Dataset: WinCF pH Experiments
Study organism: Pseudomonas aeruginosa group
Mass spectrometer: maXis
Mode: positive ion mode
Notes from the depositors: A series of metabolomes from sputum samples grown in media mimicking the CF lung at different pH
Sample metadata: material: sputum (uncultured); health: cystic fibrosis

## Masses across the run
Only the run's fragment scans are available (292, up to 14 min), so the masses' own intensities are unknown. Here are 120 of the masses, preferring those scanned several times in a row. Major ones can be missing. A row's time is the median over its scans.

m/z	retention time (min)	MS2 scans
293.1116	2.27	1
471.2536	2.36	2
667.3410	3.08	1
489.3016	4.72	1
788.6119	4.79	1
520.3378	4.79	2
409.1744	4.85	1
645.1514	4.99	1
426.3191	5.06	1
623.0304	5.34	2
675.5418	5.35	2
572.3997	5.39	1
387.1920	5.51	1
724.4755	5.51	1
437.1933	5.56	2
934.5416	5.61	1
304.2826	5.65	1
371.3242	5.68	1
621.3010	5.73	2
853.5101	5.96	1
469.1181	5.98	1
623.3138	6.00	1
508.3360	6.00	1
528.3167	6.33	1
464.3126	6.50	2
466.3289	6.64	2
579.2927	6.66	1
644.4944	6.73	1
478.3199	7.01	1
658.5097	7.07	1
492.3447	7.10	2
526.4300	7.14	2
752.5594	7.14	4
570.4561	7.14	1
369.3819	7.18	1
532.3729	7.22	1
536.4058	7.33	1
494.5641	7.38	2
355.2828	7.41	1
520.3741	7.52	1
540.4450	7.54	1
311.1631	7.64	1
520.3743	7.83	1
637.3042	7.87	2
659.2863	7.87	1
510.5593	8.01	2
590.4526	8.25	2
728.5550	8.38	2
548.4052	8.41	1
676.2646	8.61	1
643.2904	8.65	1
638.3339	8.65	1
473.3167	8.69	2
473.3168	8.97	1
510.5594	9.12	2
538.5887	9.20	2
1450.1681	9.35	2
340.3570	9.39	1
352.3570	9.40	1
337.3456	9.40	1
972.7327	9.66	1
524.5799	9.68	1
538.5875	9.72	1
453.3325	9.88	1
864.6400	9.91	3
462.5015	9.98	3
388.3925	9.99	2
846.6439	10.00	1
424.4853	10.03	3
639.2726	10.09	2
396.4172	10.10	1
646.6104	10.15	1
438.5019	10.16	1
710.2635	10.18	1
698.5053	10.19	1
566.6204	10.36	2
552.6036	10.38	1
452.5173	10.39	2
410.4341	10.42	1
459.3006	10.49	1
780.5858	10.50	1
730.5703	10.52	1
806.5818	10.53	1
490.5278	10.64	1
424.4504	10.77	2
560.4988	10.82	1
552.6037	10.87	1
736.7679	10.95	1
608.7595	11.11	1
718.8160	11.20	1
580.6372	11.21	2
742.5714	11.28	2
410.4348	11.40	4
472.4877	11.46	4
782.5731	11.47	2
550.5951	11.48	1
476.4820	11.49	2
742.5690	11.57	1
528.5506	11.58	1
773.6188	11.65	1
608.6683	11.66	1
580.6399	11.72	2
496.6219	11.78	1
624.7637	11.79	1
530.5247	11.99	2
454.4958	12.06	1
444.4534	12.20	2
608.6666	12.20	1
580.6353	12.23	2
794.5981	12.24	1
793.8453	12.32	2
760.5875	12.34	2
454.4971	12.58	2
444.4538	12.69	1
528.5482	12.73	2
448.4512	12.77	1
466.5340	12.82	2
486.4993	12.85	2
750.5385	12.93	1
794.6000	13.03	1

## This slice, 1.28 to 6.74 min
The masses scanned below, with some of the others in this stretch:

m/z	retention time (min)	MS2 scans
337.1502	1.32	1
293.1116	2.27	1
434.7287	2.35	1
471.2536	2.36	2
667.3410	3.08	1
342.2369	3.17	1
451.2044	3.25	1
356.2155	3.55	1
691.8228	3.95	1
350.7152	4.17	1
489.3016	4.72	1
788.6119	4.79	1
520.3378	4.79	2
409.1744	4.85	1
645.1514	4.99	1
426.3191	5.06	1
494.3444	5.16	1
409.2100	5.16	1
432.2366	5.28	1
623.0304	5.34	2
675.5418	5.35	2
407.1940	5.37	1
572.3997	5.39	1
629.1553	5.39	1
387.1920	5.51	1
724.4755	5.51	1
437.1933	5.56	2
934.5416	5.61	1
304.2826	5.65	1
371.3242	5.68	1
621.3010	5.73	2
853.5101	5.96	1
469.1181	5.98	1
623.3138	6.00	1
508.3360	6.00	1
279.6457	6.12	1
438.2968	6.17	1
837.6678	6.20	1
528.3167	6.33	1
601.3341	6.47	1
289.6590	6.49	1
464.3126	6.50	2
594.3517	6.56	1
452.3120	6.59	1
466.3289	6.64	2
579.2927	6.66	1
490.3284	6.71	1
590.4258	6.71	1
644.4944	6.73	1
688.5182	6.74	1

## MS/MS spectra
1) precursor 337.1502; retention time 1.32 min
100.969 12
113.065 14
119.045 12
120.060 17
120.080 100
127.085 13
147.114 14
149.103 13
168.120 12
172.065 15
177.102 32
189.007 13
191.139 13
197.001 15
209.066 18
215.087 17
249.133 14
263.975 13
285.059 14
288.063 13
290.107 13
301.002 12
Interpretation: Small ions: 120.080 C8H10N+. Possible markers: 120.080 (phenylalanine immonium). No formula scored well. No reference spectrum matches.

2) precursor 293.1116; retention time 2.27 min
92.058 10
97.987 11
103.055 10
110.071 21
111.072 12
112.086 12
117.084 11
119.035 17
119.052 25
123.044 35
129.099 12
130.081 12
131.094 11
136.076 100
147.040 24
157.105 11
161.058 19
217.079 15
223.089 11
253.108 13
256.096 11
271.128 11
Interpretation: Small ions: 136.076 C8H10NO+, 112.086 C5H10N3+. Possible markers: 136.076 (tyrosine immonium). No formula scored well. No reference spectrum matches.

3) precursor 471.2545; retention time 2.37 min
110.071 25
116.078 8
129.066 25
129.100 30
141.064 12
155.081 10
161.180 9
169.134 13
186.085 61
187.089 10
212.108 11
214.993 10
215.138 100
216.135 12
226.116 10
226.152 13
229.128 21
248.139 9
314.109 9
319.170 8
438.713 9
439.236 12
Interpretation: Best ion formula, uncertain: C20H35N6O7+. This spectrum alone may not be enough to confirm it.
Fragment ions:
- 110.071 C5H8N3+
- 129.066 C5H9N2O2+
- 155.081 C7H11N2O2+
- 169.134 C9H17N2O+
- 212.108 C14H14NO+
- 215.138 C10H19N2O3+
- 226.152 C6H20N5O4+
- 229.128 C9H17N4O3+
- 248.139 C13H18N3O2+
- 314.109 C11H16N5O6+
- 319.170 C11H23N6O5+

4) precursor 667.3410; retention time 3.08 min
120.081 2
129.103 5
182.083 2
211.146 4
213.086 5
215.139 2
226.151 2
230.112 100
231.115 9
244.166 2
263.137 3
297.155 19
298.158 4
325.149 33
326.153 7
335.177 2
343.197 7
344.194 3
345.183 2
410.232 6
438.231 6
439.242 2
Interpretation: Best ion formula, uncertain: C29H47N8O10+.
Fragment ions:
- 129.103 C6H13N2O+
- 213.086 C9H13N2O4+
- 230.112 C9H16N3O4+

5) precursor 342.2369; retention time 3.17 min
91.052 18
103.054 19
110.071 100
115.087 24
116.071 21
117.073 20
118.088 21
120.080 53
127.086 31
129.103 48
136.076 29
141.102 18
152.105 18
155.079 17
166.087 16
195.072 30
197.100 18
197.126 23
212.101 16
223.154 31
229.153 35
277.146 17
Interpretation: Small ions: 136.076 C8H10NO+, 129.103 C6H13N2O+, 120.080 C8H10N+, 116.071 C5H10NO2+, 115.087 C5H11N2O+, 103.054 C8H7+. Possible markers: 136.076 (tyrosine immonium), 120.080 (phenylalanine immonium). No formula scored well. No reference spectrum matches.

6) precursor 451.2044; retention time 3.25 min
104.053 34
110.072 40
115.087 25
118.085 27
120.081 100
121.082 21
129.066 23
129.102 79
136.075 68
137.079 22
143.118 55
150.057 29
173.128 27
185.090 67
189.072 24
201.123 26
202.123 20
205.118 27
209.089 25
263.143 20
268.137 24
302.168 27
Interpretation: Small ions: 143.118 C7H15N2O+, 129.066 C5H9N2O2+, 120.081 C8H10N+, 118.085 C5H12NO2+, 115.087 C5H11N2O+. Possible markers: 120.081 (phenylalanine immonium). No formula scored well. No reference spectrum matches.

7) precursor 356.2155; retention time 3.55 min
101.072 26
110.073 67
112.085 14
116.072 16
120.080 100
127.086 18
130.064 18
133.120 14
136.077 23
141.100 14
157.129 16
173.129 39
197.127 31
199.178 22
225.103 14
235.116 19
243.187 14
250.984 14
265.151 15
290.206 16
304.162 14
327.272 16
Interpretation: Neutral losses: C3H9NO2 to 265.151. Small ions: 130.064 C9H8N+, 120.080 C8H10N+, 116.072 C5H10NO2+. Possible markers: 130.064 (indole methylene), 120.080 (phenylalanine immonium). No formula scored well. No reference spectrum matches.

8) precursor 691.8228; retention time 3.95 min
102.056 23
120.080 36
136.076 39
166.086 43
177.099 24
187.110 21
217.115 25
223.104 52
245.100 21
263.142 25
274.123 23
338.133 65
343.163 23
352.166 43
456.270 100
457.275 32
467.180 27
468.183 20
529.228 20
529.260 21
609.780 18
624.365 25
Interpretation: Small ions: 136.076 C8H10NO+, 120.080 C8H10N+, 102.056 C4H8NO2+. Possible markers: 136.076 (tyrosine immonium), 120.080 (phenylalanine immonium). No formula scored well. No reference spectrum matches.

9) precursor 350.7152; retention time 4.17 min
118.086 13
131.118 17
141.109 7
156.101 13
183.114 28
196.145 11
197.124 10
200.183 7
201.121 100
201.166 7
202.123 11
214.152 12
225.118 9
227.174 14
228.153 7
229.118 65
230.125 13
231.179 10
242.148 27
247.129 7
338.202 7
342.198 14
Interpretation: Small ions: 131.118 C6H15N2O+, 118.086 C5H12NO2+. No formula scored well. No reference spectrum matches.

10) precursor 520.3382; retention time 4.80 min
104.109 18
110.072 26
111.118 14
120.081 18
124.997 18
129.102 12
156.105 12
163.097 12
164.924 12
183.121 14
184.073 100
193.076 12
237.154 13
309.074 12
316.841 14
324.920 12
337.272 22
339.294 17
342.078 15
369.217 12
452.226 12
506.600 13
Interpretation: Best ion formula, uncertain: C26H51NO7P+.

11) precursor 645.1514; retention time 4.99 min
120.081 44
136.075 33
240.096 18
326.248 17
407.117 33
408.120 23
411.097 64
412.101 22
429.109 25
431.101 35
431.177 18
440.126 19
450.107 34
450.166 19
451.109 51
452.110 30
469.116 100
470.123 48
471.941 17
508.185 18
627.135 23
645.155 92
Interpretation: Neutral losses: C6H8O6 to 469.116. Small ions: 120.081 C8H10N+. Possible markers: 120.081 (phenylalanine immonium). No formula scored well. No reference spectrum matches.

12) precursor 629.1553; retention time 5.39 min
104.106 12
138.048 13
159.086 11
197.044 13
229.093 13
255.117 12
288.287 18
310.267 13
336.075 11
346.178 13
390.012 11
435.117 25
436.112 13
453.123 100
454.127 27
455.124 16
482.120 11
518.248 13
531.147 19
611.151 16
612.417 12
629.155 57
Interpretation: Neutral losses: C6H8O6 to 453.123. Small ions: 104.106 C5H14NO+. No formula scored well. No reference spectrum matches.

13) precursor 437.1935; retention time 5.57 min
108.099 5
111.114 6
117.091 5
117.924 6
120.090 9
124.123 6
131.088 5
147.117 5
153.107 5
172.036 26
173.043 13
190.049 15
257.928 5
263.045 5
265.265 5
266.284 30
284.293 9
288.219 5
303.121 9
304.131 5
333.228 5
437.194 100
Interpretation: Best ion formula, uncertain: C24H30NaO6+.

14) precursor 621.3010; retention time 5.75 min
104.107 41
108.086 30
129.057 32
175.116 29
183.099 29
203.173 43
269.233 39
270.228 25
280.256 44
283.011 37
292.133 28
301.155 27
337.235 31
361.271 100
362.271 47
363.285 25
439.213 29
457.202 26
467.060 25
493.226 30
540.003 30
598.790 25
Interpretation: Small ions: 104.107 C5H14NO+. Possible markers: 104.107 (choline). No formula scored well. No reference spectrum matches.

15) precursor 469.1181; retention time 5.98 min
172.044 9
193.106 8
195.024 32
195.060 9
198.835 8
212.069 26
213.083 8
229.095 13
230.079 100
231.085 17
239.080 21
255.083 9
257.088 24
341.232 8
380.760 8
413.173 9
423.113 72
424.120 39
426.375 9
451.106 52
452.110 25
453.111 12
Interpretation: Neutral losses: H2O to 451.106, CH2O2 to 423.113. Formula candidates: C22H21N4O6S+, score 0.16. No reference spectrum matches.

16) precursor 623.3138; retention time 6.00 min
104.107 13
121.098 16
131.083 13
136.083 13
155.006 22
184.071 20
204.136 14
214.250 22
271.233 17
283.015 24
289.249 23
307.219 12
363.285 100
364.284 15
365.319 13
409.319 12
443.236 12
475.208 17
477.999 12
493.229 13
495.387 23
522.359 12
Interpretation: Small ions: 104.107 C5H14NO+. No formula scored well. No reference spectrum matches.

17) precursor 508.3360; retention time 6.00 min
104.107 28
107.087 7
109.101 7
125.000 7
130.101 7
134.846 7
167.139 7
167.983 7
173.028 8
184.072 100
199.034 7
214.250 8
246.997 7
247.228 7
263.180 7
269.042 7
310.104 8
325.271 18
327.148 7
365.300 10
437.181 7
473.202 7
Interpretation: Small ions: 109.101 C8H13+, 104.107 C5H14NO+. Possible markers: 104.107 (choline). No formula scored well. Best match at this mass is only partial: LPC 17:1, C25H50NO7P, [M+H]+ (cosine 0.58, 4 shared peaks).

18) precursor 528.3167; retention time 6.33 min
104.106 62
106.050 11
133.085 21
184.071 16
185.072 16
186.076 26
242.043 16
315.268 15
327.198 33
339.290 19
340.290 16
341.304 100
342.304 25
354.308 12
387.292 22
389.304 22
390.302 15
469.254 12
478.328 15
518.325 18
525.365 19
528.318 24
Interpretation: Small ions: 106.050 C3H8NO3+, 104.106 C5H14NO+. Possible markers: 104.106 (choline). No formula scored well. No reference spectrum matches.

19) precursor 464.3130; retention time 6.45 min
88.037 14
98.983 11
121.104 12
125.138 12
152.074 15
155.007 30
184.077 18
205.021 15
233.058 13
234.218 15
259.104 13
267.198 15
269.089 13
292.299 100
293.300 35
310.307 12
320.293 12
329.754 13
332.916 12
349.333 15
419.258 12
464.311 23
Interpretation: Best ion formula, uncertain: C23H47NO6P+. A better scan would help confirm this.

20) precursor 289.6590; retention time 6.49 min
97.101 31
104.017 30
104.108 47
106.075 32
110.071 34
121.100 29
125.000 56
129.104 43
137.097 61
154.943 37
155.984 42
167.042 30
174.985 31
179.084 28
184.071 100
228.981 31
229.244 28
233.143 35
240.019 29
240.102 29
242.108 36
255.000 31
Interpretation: No formula scored well. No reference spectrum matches.

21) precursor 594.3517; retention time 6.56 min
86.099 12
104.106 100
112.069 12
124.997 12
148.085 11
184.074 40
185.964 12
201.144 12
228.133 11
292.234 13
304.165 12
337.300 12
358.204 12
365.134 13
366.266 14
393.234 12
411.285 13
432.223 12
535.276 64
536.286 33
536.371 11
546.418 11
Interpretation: A weak lead: LPC 22:4, C30H54NO7P, [M+Na]+.
Fragment ions:
- 104.106 C5H14NO+
- 365.134 C16H25NNaO5P+•
- 535.276 C27H45NaO7P+ (loss of C3H9N)
- 536.286 C27H46NaO7P+•

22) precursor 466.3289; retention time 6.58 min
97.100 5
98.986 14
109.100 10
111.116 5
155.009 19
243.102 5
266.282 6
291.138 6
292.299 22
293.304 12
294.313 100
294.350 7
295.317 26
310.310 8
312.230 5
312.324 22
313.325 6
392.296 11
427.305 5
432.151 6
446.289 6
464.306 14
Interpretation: Composition C23H49NO6P+; not identified further. A better scan would help confirm this.

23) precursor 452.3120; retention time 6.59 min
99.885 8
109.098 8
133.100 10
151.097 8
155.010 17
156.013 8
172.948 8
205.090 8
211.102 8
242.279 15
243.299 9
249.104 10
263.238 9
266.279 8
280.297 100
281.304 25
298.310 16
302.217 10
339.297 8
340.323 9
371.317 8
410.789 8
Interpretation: Best ion formula, uncertain: C22H47NO6P+. A better scan would help confirm this.

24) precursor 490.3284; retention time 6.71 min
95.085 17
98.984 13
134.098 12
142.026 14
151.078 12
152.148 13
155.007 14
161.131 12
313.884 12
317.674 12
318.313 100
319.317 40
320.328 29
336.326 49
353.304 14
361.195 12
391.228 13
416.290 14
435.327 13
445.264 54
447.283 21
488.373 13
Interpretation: Small ions: 95.085 C7H11+. No formula scored well. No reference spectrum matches.

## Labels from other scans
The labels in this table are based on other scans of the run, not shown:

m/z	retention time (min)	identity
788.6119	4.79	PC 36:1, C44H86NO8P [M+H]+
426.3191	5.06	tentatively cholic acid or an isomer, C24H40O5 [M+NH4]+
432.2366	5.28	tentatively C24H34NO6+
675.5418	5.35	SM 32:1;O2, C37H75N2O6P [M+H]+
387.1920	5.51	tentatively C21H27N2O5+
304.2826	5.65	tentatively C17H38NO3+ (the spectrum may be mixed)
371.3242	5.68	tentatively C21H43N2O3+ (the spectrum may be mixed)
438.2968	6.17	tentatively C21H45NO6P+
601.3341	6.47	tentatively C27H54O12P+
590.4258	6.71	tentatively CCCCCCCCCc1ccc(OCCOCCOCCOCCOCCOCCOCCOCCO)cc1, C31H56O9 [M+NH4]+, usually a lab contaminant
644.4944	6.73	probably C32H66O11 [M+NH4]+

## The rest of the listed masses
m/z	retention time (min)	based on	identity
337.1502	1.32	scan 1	unassigned
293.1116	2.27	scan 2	unassigned
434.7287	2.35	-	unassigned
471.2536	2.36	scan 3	tentatively C20H35N6O7+
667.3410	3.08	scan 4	tentatively C29H47N8O10+
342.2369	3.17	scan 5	unassigned
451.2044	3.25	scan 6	unassigned
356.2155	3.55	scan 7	unassigned
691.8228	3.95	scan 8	unassigned
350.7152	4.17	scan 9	unassigned
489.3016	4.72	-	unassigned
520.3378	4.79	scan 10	tentatively C26H51NO7P+
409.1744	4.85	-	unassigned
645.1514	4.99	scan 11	unassigned
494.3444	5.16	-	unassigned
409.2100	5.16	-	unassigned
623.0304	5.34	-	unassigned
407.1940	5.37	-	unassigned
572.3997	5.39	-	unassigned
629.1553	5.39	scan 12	unassigned
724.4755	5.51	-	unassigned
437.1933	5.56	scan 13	tentatively C24H30NaO6+
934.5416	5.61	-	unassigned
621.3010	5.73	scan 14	unassigned
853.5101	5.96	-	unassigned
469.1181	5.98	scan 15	unassigned
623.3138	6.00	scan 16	unassigned
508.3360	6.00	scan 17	unassigned
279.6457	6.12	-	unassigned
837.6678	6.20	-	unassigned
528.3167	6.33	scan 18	unassigned
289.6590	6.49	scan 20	unassigned
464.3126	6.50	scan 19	tentatively C23H47NO6P+
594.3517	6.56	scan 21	tentatively LPC 22:4, C30H54NO7P [M+Na]+
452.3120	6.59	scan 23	tentatively C22H47NO6P+
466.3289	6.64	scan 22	probably C23H49NO6P+
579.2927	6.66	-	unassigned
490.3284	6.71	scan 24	unassigned
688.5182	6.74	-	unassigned